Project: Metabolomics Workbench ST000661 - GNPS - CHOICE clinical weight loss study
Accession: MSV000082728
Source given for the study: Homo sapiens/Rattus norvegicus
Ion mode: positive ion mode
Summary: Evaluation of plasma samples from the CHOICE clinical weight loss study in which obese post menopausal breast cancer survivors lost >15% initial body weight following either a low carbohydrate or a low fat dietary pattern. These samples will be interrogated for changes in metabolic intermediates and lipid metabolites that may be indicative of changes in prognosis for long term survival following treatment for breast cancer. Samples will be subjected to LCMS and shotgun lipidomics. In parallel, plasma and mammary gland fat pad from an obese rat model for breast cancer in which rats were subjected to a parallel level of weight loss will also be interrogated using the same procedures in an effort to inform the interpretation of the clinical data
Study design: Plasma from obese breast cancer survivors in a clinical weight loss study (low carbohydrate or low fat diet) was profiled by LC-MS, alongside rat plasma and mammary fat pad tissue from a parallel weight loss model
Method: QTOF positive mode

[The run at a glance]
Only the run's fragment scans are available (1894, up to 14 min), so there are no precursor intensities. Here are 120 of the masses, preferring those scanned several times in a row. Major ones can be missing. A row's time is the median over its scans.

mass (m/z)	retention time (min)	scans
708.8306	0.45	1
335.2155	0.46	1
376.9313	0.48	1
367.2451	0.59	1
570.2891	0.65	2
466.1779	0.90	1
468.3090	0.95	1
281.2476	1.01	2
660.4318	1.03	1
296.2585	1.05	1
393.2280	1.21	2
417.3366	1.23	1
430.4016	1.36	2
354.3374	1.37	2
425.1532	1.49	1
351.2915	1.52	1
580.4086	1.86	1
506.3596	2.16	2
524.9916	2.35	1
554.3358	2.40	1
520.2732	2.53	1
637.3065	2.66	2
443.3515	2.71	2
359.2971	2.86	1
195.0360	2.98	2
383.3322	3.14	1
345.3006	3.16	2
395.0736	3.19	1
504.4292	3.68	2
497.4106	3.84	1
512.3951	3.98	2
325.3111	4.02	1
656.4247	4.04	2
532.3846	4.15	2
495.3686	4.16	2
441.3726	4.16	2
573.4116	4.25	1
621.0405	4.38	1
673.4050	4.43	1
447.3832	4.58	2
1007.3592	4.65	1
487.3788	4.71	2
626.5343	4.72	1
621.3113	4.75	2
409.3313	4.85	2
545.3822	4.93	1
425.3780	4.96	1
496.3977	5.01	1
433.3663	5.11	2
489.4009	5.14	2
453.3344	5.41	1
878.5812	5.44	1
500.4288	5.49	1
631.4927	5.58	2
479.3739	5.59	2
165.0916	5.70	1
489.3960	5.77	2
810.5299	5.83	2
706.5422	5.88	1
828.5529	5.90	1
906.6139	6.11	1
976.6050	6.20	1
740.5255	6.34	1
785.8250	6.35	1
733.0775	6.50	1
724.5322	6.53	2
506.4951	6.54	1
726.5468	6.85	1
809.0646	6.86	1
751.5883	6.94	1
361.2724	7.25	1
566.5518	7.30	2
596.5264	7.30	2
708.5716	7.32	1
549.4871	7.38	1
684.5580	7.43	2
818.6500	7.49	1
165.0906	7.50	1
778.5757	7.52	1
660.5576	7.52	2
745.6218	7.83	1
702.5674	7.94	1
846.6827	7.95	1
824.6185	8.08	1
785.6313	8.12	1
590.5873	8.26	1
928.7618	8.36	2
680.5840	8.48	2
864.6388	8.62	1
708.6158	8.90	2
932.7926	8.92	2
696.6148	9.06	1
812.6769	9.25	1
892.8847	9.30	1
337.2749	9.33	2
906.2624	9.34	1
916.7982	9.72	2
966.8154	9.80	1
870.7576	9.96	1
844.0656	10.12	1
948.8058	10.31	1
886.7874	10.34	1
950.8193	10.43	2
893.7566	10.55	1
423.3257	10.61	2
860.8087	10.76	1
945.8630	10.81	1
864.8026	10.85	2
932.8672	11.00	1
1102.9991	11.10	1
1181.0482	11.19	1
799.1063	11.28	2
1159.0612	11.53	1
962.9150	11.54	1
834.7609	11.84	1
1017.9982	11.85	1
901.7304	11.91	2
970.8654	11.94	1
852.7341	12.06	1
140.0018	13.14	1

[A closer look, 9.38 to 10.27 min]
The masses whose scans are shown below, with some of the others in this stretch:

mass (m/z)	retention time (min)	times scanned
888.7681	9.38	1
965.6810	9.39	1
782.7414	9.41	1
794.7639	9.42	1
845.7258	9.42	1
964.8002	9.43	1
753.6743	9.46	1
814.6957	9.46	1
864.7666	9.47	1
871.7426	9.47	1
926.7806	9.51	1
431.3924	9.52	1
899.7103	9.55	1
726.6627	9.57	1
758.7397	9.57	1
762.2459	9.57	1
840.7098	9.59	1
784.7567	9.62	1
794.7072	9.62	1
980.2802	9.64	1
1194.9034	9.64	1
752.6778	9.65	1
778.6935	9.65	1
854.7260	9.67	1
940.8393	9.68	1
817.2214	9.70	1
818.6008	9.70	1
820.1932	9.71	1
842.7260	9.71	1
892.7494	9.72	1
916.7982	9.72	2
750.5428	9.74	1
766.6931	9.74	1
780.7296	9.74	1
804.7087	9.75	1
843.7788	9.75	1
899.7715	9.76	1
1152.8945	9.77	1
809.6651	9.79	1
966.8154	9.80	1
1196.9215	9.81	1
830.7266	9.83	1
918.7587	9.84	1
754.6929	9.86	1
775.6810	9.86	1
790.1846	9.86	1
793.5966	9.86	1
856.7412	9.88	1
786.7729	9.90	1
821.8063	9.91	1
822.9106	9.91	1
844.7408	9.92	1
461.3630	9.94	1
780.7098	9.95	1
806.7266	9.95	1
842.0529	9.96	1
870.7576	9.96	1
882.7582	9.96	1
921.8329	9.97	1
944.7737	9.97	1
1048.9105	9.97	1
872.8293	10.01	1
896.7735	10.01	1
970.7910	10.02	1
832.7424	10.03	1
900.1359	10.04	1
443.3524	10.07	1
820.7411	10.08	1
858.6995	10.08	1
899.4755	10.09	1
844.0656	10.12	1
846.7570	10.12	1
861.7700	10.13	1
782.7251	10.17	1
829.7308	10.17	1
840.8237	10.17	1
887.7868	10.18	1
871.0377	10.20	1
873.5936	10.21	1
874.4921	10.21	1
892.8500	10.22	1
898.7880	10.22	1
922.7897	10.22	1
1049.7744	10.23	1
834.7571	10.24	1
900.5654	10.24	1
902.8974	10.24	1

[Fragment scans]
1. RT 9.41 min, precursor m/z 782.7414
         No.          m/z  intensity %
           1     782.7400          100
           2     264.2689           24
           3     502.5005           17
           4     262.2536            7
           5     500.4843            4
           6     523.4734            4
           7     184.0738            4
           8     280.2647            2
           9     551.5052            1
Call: C52H96NO3+; most likely C52H95NO3 as [M+H]+. No structure assigned. Confidence 0.75.
Peak assignments: 262.2536 C18H32N+; 264.2689 C18H34N+; 280.2647 C18H34NO+; 500.4843 C34H62NO+; 502.5005 C34H64NO+; 523.4734 C36H61NO+•; 782.7400 precursor

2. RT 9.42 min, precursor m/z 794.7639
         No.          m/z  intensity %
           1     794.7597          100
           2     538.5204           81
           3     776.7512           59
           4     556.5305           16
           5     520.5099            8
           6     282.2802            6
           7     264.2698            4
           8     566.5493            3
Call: C50H100NO5+; most likely C50H99NO5 as [M+H]+. No structure assigned. Confidence 0.98. Class: Fatty Acyls.
Peak assignments: 264.2698 C18H34N+; 282.2802 C18H36NO+; 520.5099 C34H66NO2+; 538.5204 C34H68NO3+; 556.5305 C34H70NO4+; 776.7512 C50H98NO4+ loss of H2O; 794.7597 precursor

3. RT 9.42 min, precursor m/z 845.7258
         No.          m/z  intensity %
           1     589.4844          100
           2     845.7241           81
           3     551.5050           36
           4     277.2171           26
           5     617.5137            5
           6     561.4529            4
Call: Ion formula probably C53H97O7+.
Peak assignments: 277.2171 C18H29O2+; 551.5050 C35H67O4+; 561.4529 C35H61O5+; 589.4844 C37H65O5+; 617.5137 C39H69O5+; 845.7241 precursor

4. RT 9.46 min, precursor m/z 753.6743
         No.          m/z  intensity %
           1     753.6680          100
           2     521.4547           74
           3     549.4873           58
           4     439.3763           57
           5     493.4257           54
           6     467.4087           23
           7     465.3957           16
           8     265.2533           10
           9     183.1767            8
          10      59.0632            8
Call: Tentative formulas, best first: C45H89N2O6+ 0.34. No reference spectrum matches.

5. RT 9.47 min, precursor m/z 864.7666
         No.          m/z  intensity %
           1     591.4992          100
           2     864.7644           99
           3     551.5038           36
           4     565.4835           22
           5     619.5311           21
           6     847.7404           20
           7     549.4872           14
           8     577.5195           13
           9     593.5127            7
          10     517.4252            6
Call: Ion formula probably C53H102NO7+.
Peak assignments: 549.4872 C35H65O4+; 551.5038 C35H67O4+; 565.4835 C35H65O5+; 577.5195 C37H69O4+; 591.4992 C37H67O5+; 593.5127 C37H69O5+; 619.5311 C39H71O5+; 847.7404 C53H99O7+ loss of NH3; 864.7644 precursor

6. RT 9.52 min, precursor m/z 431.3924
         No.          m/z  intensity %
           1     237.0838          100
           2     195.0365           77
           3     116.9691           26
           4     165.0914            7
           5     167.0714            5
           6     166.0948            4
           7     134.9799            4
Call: Ion formula probably C29H51O2+. Much of the strong signal is not assigned to this ion.

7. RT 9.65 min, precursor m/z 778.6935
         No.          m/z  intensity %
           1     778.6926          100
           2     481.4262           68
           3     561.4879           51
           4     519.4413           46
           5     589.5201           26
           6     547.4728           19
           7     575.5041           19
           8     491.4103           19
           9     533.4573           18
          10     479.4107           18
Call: triacylglycerol; TG 45:2; C48H88O6; [M+NH4]+.
Peak assignments: 479.4107 C30H55O4+; 481.4262 C30H57O4+; 491.4103 C31H55O4+; 519.4413 C33H59O4+; 533.4573 C34H61O4+; 547.4728 C35H63O4+; 561.4879 C36H65O4+; 575.5041 C37H67O4+; 589.5201 C38H69O4+; 778.6926 precursor

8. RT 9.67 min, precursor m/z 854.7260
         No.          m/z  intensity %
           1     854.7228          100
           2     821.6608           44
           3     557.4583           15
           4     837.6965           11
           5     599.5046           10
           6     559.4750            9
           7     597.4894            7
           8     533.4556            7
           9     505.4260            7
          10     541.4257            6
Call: [M+NH4]+ of TG 51:6, C54H92O6 (rule-based lipid annotation).
Peak assignments: 505.4260 C32H57O4+; 533.4556 C34H61O4+; 541.4257 C35H57O4+; 557.4583 C36H61O4+; 559.4750 C36H63O4+; 597.4894 C39H65O4+; 599.5046 C39H67O4+; 837.6965 C54H93O6+ loss of NH3; 854.7228 precursor

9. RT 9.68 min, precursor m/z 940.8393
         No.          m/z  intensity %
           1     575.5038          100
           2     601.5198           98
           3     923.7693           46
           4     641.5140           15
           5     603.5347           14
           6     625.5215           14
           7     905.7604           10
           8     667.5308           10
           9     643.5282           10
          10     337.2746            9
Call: C60H110NO6+; most likely C60H106O6 as [M+NH4]+. No structure assigned. Confidence 0.84.
Peak assignments: 337.2746 C21H37O3+; 575.5038 C37H67O4+; 601.5198 C39H69O4+; 603.5347 C39H71O4+; 625.5215 C41H69O4+; 641.5140 C41H69O5+; 643.5282 C41H71O5+

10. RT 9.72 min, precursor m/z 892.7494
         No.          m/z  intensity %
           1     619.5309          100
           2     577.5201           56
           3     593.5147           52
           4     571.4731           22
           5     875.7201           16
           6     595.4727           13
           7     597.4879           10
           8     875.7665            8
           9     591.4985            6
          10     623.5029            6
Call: C57H98NO6+; most likely C57H94O6 as [M+NH4]+. No structure assigned. Confidence 0.97. Class: Glycerolipids.
Peak assignments: 571.4731 C37H63O4+; 577.5201 C37H69O4+; 591.4985 C37H67O5+; 593.5147 C37H69O5+; 595.4727 C39H63O4+; 597.4879 C39H65O4+; 619.5309 C39H71O5+; 623.5029 C41H67O4+; 875.7201 C57H95O6+ loss of NH3

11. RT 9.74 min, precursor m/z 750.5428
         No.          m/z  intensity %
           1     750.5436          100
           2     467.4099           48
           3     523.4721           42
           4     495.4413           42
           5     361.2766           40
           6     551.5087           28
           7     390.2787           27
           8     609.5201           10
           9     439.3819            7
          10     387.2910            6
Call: Tentatively the lipid PE O-38:6 (C43H76NO7P, [M+H]+). Confidence 0.56.
Peak assignments: 387.2910 C25H39O3+; 467.4099 C29H55O4+; 495.4413 C31H59O4+; 523.4721 C33H63O4+; 551.5087 C38H65NO+•; 750.5436 precursor

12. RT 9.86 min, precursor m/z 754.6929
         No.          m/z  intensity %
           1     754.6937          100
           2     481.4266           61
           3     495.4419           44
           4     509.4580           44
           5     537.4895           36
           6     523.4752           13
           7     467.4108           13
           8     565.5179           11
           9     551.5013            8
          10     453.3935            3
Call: Lipid: TG 43:0 (C46H88O6, [M+NH4]+).
Peak assignments: 453.3935 C28H53O4+; 467.4108 C29H55O4+; 481.4266 C30H57O4+; 495.4419 C31H59O4+; 509.4580 C32H61O4+; 523.4752 C33H63O4+; 537.4895 C34H65O4+; 551.5013 C35H67O4+; 565.5179 C36H69O4+; 754.6937 precursor

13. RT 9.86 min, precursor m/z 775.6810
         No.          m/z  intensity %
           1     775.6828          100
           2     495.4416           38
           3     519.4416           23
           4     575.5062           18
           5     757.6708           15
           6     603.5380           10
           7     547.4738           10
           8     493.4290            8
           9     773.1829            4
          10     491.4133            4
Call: C49H91O6+; most likely C49H90O6 as [M+H]+. No structure assigned. Confidence 0.97. Class: Glycerolipids.
Peak assignments: 491.4133 C31H55O4+; 493.4290 C31H57O4+; 495.4416 C31H59O4+; 519.4416 C33H59O4+; 547.4738 C35H63O4+; 575.5062 C37H67O4+; 603.5380 C39H71O4+; 757.6708 C49H89O5+ loss of H2O; 775.6828 precursor

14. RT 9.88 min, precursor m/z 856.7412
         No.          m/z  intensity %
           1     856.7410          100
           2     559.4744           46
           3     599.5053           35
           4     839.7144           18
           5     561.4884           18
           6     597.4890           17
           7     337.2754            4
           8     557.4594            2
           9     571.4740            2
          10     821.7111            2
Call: [M+NH4]+ of TG 51:5, C54H94O6 (rule-based lipid annotation).
Peak assignments: 337.2754 C21H37O3+; 557.4594 C36H61O4+; 559.4744 C36H63O4+; 561.4884 C36H65O4+; 571.4740 C37H63O4+; 597.4890 C39H65O4+; 599.5053 C39H67O4+; 839.7144 C54H95O6+ loss of NH3; 856.7410 precursor

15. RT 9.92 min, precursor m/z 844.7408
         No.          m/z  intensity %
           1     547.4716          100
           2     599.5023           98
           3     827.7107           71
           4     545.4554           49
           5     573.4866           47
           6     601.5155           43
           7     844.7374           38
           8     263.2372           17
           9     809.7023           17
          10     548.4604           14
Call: Level 3: TG 50:4 | C53H94O6 | [M+NH4]+.
Peak assignments: 263.2372 C18H31O+; 545.4554 C35H61O4+; 547.4716 C35H63O4+; 573.4866 C37H65O4+; 599.5023 C39H67O4+; 809.7023 C53H93O5+ loss of H2O + NH3; 827.7107 C53H95O6+ loss of NH3; 844.7374 precursor

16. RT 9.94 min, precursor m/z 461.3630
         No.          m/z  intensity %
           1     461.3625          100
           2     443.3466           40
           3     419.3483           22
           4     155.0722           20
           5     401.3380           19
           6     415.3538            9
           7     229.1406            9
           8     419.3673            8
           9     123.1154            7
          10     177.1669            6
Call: Ion formula probably C29H49O4+. The call may need more than this one scan.

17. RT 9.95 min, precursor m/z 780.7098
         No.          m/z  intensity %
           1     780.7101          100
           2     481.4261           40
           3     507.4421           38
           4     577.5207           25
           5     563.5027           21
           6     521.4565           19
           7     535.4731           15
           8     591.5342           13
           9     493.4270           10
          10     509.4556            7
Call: Lipid: TG 45:1 (C48H90O6, [M+NH4]+).
Peak assignments: 481.4261 C30H57O4+; 493.4270 C31H57O4+; 507.4421 C32H59O4+; 509.4556 C32H61O4+; 521.4565 C33H61O4+; 535.4731 C34H63O4+; 563.5027 C36H67O4+; 577.5207 C37H69O4+; 591.5342 C38H71O4+; 780.7101 precursor

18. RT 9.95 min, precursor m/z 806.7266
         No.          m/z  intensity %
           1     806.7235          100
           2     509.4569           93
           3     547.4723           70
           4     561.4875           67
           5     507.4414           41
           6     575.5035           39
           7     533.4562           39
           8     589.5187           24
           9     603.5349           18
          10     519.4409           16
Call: Lipid: TG 47:2 (C50H92O6, [M+NH4]+).
Peak assignments: 507.4414 C32H59O4+; 509.4569 C32H61O4+; 519.4409 C33H59O4+; 533.4562 C34H61O4+; 547.4723 C35H63O4+; 561.4875 C36H65O4+; 575.5035 C37H67O4+; 589.5187 C38H69O4+; 603.5349 C39H71O4+; 806.7235 precursor

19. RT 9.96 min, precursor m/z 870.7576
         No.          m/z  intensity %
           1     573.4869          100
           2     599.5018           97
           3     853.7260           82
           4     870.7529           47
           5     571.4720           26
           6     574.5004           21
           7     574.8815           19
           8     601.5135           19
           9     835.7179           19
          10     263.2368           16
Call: triacylglycerol; TG 52:5; C55H96O6; [M+NH4]+. Sum composition; the individual chains are not resolved.
Peak assignments: 263.2368 C18H31O+; 571.4720 C37H63O4+; 573.4869 C37H65O4+; 574.5004 C37H66O4+•; 599.5018 C39H67O4+; 835.7179 C55H95O5+ loss of H2O + NH3; 853.7260 C55H97O6+ loss of NH3; 870.7529 precursor

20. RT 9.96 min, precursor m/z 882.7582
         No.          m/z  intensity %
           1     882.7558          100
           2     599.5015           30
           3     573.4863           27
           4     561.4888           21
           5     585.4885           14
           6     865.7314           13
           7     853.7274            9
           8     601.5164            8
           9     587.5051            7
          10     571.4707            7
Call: triacylglycerol; TG 53:6; C56H96O6; [M+NH4]+.
Peak assignments: 561.4888 C36H65O4+; 571.4707 C37H63O4+; 573.4863 C37H65O4+; 585.4885 C38H65O4+; 587.5051 C38H67O4+; 599.5015 C39H67O4+; 601.5164 C39H69O4+; 853.7274 C55H97O6+ loss of CH3N; 865.7314 C56H97O6+ loss of NH3; 882.7558 precursor

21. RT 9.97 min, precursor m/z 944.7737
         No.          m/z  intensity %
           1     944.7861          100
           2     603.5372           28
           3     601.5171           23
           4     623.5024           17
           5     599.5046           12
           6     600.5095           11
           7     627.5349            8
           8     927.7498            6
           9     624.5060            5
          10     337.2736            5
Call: [M+NH4]+ of TG 58:10, C61H98O6 (rule-based lipid annotation).
Peak assignments: 337.2736 C21H37O3+; 599.5046 C39H67O4+; 600.5095 C39H68O4+•; 601.5171 C39H69O4+; 603.5372 C39H71O4+; 623.5024 C41H67O4+; 627.5349 C41H71O4+; 927.7498 C61H99O6+ loss of NH3

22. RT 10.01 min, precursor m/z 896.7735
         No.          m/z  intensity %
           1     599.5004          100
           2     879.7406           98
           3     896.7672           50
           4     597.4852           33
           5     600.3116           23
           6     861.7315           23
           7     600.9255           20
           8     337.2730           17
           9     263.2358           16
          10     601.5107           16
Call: [M+NH4]+ of TG 54:6, C57H98O6 (rule-based lipid annotation).
Peak assignments: 263.2358 C18H31O+; 337.2730 C21H37O3+; 597.4852 C39H65O4+; 601.5107 C38H67NO4+•; 861.7315 C57H97O5+ loss of H2O + NH3; 879.7406 C57H99O6+ loss of NH3; 896.7672 precursor

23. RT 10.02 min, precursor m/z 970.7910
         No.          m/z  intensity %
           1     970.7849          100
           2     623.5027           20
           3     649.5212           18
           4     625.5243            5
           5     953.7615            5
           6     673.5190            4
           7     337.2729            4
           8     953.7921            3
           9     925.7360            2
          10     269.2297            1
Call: Composition C63H104NO6+; not identified further. Confidence 0.99. Class: Glycerolipids.
Peak assignments: 337.2729 C21H37O3+; 623.5027 C41H67O4+; 649.5212 C43H69O4+; 673.5190 C45H69O4+; 925.7360 C61H97O6+ loss of C2H7N; 953.7615 C63H101O6+ loss of NH3; 970.7849 precursor

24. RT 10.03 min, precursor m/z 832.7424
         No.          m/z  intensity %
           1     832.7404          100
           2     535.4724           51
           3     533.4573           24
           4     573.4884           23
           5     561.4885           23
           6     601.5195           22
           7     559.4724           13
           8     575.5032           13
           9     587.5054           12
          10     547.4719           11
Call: Level 3: TG 49:3 | C52H94O6 | [M+NH4]+.
Peak assignments: 533.4573 C34H61O4+; 535.4724 C34H63O4+; 547.4719 C35H63O4+; 559.4724 C36H63O4+; 561.4885 C36H65O4+; 573.4884 C37H65O4+; 575.5032 C37H67O4+; 587.5054 C38H67O4+; 601.5195 C39H69O4+; 832.7404 precursor

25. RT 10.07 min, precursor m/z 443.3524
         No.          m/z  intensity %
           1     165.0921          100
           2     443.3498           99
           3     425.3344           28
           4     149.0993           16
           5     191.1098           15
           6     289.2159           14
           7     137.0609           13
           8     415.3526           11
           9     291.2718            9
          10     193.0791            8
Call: Ion formula probably C29H47O3+. Confidence 0.86. Class: Prenol lipids.
Peak assignments: 137.0609 C8H9O2+; 165.0921 C10H13O2+; 289.2159 C19H29O2+; 443.3498 precursor
Possible structures (probability): CC(=O)Oc1c(C)c(C)c2c(c1C)CCC(C)(CCC(C)CC(C)C1C(C)(C)C1(C)C)O2 as [M+H]+ (10%); 13'-carboxy-alpha-tocopherol, Cc1c(C)c2c(c(C)c1O)CCC(C)(CCCC(C)CCCC(C)CCCC(C)C(=O)O)O2 as [M+H-H2O]+ (9%); CCCCCCCCCCCC=CCC1(C)CCc2c(C)c(OC(C)=O)c(C)c(C)c2O1 as [M+H]+ (3%); something else (78%)

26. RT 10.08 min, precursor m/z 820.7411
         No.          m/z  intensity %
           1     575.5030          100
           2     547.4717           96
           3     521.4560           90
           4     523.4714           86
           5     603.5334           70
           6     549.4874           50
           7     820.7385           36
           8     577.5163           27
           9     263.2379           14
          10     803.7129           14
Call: Level 3: TG 48:2 | C51H94O6 | [M+NH4]+.
Peak assignments: 263.2379 C18H31O+; 521.4560 C33H61O4+; 523.4714 C33H63O4+; 547.4717 C35H63O4+; 549.4874 C35H65O4+; 575.5030 C37H67O4+; 577.5163 C37H69O4+; 603.5334 C39H71O4+; 803.7129 C51H95O6+ loss of NH3; 820.7385 precursor

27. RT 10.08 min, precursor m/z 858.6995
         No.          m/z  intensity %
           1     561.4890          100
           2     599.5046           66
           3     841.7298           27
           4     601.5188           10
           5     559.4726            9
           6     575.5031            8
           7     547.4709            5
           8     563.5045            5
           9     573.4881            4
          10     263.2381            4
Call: Ion formula probably C51H97KNO6+. This ion alone may not settle the call. Confidence 0.81.
Peak assignments: 547.4709 C35H63O4+; 559.4726 C36H63O4+; 561.4890 C36H65O4+; 563.5045 C36H67O4+; 573.4881 C37H65O4+; 575.5031 C37H67O4+; 601.5188 C39H69O4+

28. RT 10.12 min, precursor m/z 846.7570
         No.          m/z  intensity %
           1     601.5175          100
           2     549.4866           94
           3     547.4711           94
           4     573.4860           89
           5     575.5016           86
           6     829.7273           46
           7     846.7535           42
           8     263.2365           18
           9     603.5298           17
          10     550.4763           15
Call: Level 3: TG 50:3 | C53H96O6 | [M+NH4]+.
Peak assignments: 263.2365 C18H31O+; 547.4711 C35H63O4+; 549.4866 C35H65O4+; 573.4860 C37H65O4+; 575.5016 C37H67O4+; 601.5175 C39H69O4+; 829.7273 C53H97O6+ loss of NH3; 846.7535 precursor

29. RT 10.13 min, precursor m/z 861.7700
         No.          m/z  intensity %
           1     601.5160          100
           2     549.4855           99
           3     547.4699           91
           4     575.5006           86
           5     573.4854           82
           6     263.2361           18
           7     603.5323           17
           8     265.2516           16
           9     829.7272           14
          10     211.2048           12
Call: Composition C53H101N2O6+; not identified further. This ion alone may not settle the call. Confidence 0.92.
Peak assignments: 211.2048 C14H27O+; 263.2361 C18H31O+; 265.2516 C18H33O+; 601.5160 C34H69N2O6+

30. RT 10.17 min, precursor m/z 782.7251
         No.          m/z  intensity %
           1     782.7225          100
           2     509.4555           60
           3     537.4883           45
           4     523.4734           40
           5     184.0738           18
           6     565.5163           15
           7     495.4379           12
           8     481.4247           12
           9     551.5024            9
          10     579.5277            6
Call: triacylglycerol; TG 45:0; C48H92O6; [M+NH4]+.
Peak assignments: 481.4247 C30H57O4+; 509.4555 C32H61O4+; 523.4734 C33H63O4+; 537.4883 C34H65O4+; 551.5024 C35H67O4+; 782.7225 precursor

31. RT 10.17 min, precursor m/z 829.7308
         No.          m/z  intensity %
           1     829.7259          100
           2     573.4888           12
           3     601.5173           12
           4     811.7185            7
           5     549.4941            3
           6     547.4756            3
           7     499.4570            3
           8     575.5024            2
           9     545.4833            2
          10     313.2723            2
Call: Comes out with scan 28, and together they fit one molecule, C53H96O6, as [M+NH4]+ there and [M+H]+ here. The ion is then C53H97O6+.
Peak assignments: 313.2723 C19H37O3+; 547.4756 C35H63O4+; 573.4888 C37H65O4+; 575.5024 C37H67O4+; 601.5173 C39H69O4+; 811.7185 C53H95O5+ loss of H2O; 829.7259 precursor

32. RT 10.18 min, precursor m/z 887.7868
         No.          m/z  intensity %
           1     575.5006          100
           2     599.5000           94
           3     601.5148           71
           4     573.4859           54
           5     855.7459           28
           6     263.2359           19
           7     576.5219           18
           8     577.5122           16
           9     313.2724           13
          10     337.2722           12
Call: Composition C55H103N2O6+; not identified further. This ion alone may not settle the call. Confidence 0.92.
Peak assignments: 263.2359 C18H31O+; 313.2724 C19H37O3+; 576.5219 C33H70NO6+; 599.5000 C34H67N2O6+; 601.5148 C34H69N2O6+

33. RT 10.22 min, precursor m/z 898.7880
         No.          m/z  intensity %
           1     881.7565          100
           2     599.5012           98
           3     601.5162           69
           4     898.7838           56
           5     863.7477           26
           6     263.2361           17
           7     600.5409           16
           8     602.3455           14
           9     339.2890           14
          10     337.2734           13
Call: triacylglycerol; TG 54:5; C57H100O6; [M+NH4]+.
Peak assignments: 263.2361 C18H31O+; 337.2734 C21H37O3+; 339.2890 C21H39O3+; 599.5012 C39H67O4+; 601.5162 C39H69O4+; 863.7477 C57H99O5+ loss of H2O + NH3; 881.7565 C57H101O6+ loss of NH3; 898.7838 precursor

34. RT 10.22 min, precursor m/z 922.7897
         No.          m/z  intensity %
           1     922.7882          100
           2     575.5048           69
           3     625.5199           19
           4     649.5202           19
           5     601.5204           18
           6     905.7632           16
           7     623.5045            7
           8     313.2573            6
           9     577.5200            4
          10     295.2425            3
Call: Level 3: TG 56:7 | C59H100O6 | [M+NH4]+. Only the total of carbons and double bonds is known.
Peak assignments: 575.5048 C37H67O4+; 577.5200 C37H69O4+; 601.5204 C39H69O4+; 623.5045 C41H67O4+; 625.5199 C41H69O4+; 649.5202 C43H69O4+; 905.7632 C59H101O6+ loss of NH3; 922.7882 precursor

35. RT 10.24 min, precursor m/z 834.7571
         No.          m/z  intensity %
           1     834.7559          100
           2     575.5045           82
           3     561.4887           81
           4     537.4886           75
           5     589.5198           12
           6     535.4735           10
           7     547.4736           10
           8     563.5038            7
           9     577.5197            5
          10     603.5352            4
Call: triacylglycerol; TG 49:2; C52H96O6; [M+NH4]+.
Peak assignments: 535.4735 C34H63O4+; 537.4886 C34H65O4+; 547.4736 C35H63O4+; 561.4887 C36H65O4+; 563.5038 C36H67O4+; 575.5045 C37H67O4+; 577.5197 C37H69O4+; 589.5198 C38H69O4+; 603.5352 C39H71O4+; 834.7559 precursor

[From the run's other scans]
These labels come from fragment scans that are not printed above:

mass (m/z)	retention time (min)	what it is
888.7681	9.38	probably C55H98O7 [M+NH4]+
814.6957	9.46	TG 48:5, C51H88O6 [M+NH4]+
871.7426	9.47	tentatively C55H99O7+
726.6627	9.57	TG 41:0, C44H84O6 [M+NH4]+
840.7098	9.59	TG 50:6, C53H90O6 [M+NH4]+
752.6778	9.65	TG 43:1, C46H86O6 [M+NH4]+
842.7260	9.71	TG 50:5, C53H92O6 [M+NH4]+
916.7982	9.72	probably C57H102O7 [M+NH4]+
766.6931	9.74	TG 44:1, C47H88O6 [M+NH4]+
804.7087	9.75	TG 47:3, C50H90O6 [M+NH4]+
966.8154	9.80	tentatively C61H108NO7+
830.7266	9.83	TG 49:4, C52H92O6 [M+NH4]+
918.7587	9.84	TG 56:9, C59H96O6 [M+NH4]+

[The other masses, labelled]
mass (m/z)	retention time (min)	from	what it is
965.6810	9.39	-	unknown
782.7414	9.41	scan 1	probably C52H95NO3 [M+H]+
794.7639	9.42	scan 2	probably C50H99NO5 [M+H]+
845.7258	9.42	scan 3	tentatively C53H97O7+
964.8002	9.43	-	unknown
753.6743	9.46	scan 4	unknown
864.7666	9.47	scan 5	tentatively C53H102NO7+
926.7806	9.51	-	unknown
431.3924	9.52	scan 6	tentatively C29H51O2+ (the spectrum may be mixed)
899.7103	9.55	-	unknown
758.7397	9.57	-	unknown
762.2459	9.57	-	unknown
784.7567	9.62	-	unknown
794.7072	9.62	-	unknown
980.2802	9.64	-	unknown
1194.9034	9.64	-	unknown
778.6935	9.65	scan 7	TG 45:2, C48H88O6 [M+NH4]+
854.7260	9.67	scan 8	TG 51:6, C54H92O6 [M+NH4]+
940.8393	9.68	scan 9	probably C60H106O6 [M+NH4]+
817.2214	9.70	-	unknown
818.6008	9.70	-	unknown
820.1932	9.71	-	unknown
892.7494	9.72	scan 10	probably C57H94O6 [M+NH4]+
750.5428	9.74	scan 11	tentatively PE O-38:6, C43H76NO7P [M+H]+
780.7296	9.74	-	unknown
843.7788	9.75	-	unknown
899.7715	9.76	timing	probably [M+H]+ of the molecule that gives 916.7982 (C57H102O7)
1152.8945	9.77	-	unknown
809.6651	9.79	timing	probably [M+Na]+ of the molecule that gives 804.7087 (TG 47:3)
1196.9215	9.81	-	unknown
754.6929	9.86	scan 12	TG 43:0, C46H88O6 [M+NH4]+
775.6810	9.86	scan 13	probably C49H90O6 [M+H]+
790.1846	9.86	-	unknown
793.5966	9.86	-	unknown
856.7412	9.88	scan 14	TG 51:5, C54H94O6 [M+NH4]+
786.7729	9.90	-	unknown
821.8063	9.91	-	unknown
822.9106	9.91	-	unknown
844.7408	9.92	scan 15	TG 50:4, C53H94O6 [M+NH4]+
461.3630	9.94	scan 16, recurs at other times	tentatively C29H49O4+ (perhaps background, or a peak's tail)
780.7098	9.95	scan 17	TG 45:1, C48H90O6 [M+NH4]+
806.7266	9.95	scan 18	TG 47:2, C50H92O6 [M+NH4]+
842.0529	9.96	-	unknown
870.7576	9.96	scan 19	TG 52:5, C55H96O6 [M+NH4]+
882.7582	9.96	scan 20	TG 53:6, C56H96O6 [M+NH4]+
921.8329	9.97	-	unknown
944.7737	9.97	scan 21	TG 58:10, C61H98O6 [M+NH4]+
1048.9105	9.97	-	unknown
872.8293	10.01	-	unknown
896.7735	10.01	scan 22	TG 54:6, C57H98O6 [M+NH4]+
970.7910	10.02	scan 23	C63H104NO6+
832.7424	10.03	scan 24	TG 49:3, C52H94O6 [M+NH4]+
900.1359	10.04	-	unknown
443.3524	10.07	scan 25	tentatively C29H47O3+
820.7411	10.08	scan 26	TG 48:2, C51H94O6 [M+NH4]+
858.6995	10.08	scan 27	tentatively C51H97KNO6+
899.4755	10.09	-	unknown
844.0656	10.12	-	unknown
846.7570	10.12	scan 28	TG 50:3, C53H96O6 [M+NH4]+
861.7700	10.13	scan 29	probably C53H101N2O6+
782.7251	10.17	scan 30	TG 45:0, C48H92O6 [M+NH4]+
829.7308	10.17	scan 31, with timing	probably [M+H]+ of the molecule that gives 846.7570 (TG 50:3)
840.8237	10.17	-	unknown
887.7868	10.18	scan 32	probably C55H103N2O6+
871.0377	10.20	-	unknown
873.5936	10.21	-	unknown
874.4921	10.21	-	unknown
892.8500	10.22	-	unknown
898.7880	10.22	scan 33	TG 54:5, C57H100O6 [M+NH4]+
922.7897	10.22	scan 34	TG 56:7, C59H100O6 [M+NH4]+
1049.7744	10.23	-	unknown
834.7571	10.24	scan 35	TG 49:2, C52H96O6 [M+NH4]+
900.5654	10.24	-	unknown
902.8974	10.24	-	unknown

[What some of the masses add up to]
- At 9.72 min, 2 masses probably come from one molecule, C57H102O7: 916.7982 [M+NH4]+ and 899.7715 [M+H]+.
- At 9.75 min, 2 masses probably come from one molecule, TG 47:3 (C50H90O6): 804.7087 [M+NH4]+ and 809.6651 [M+Na]+.
- At 10.12 min, 2 masses probably come from one molecule, TG 50:3 (C53H96O6): 846.7570 [M+NH4]+ and 829.7308 [M+H]+.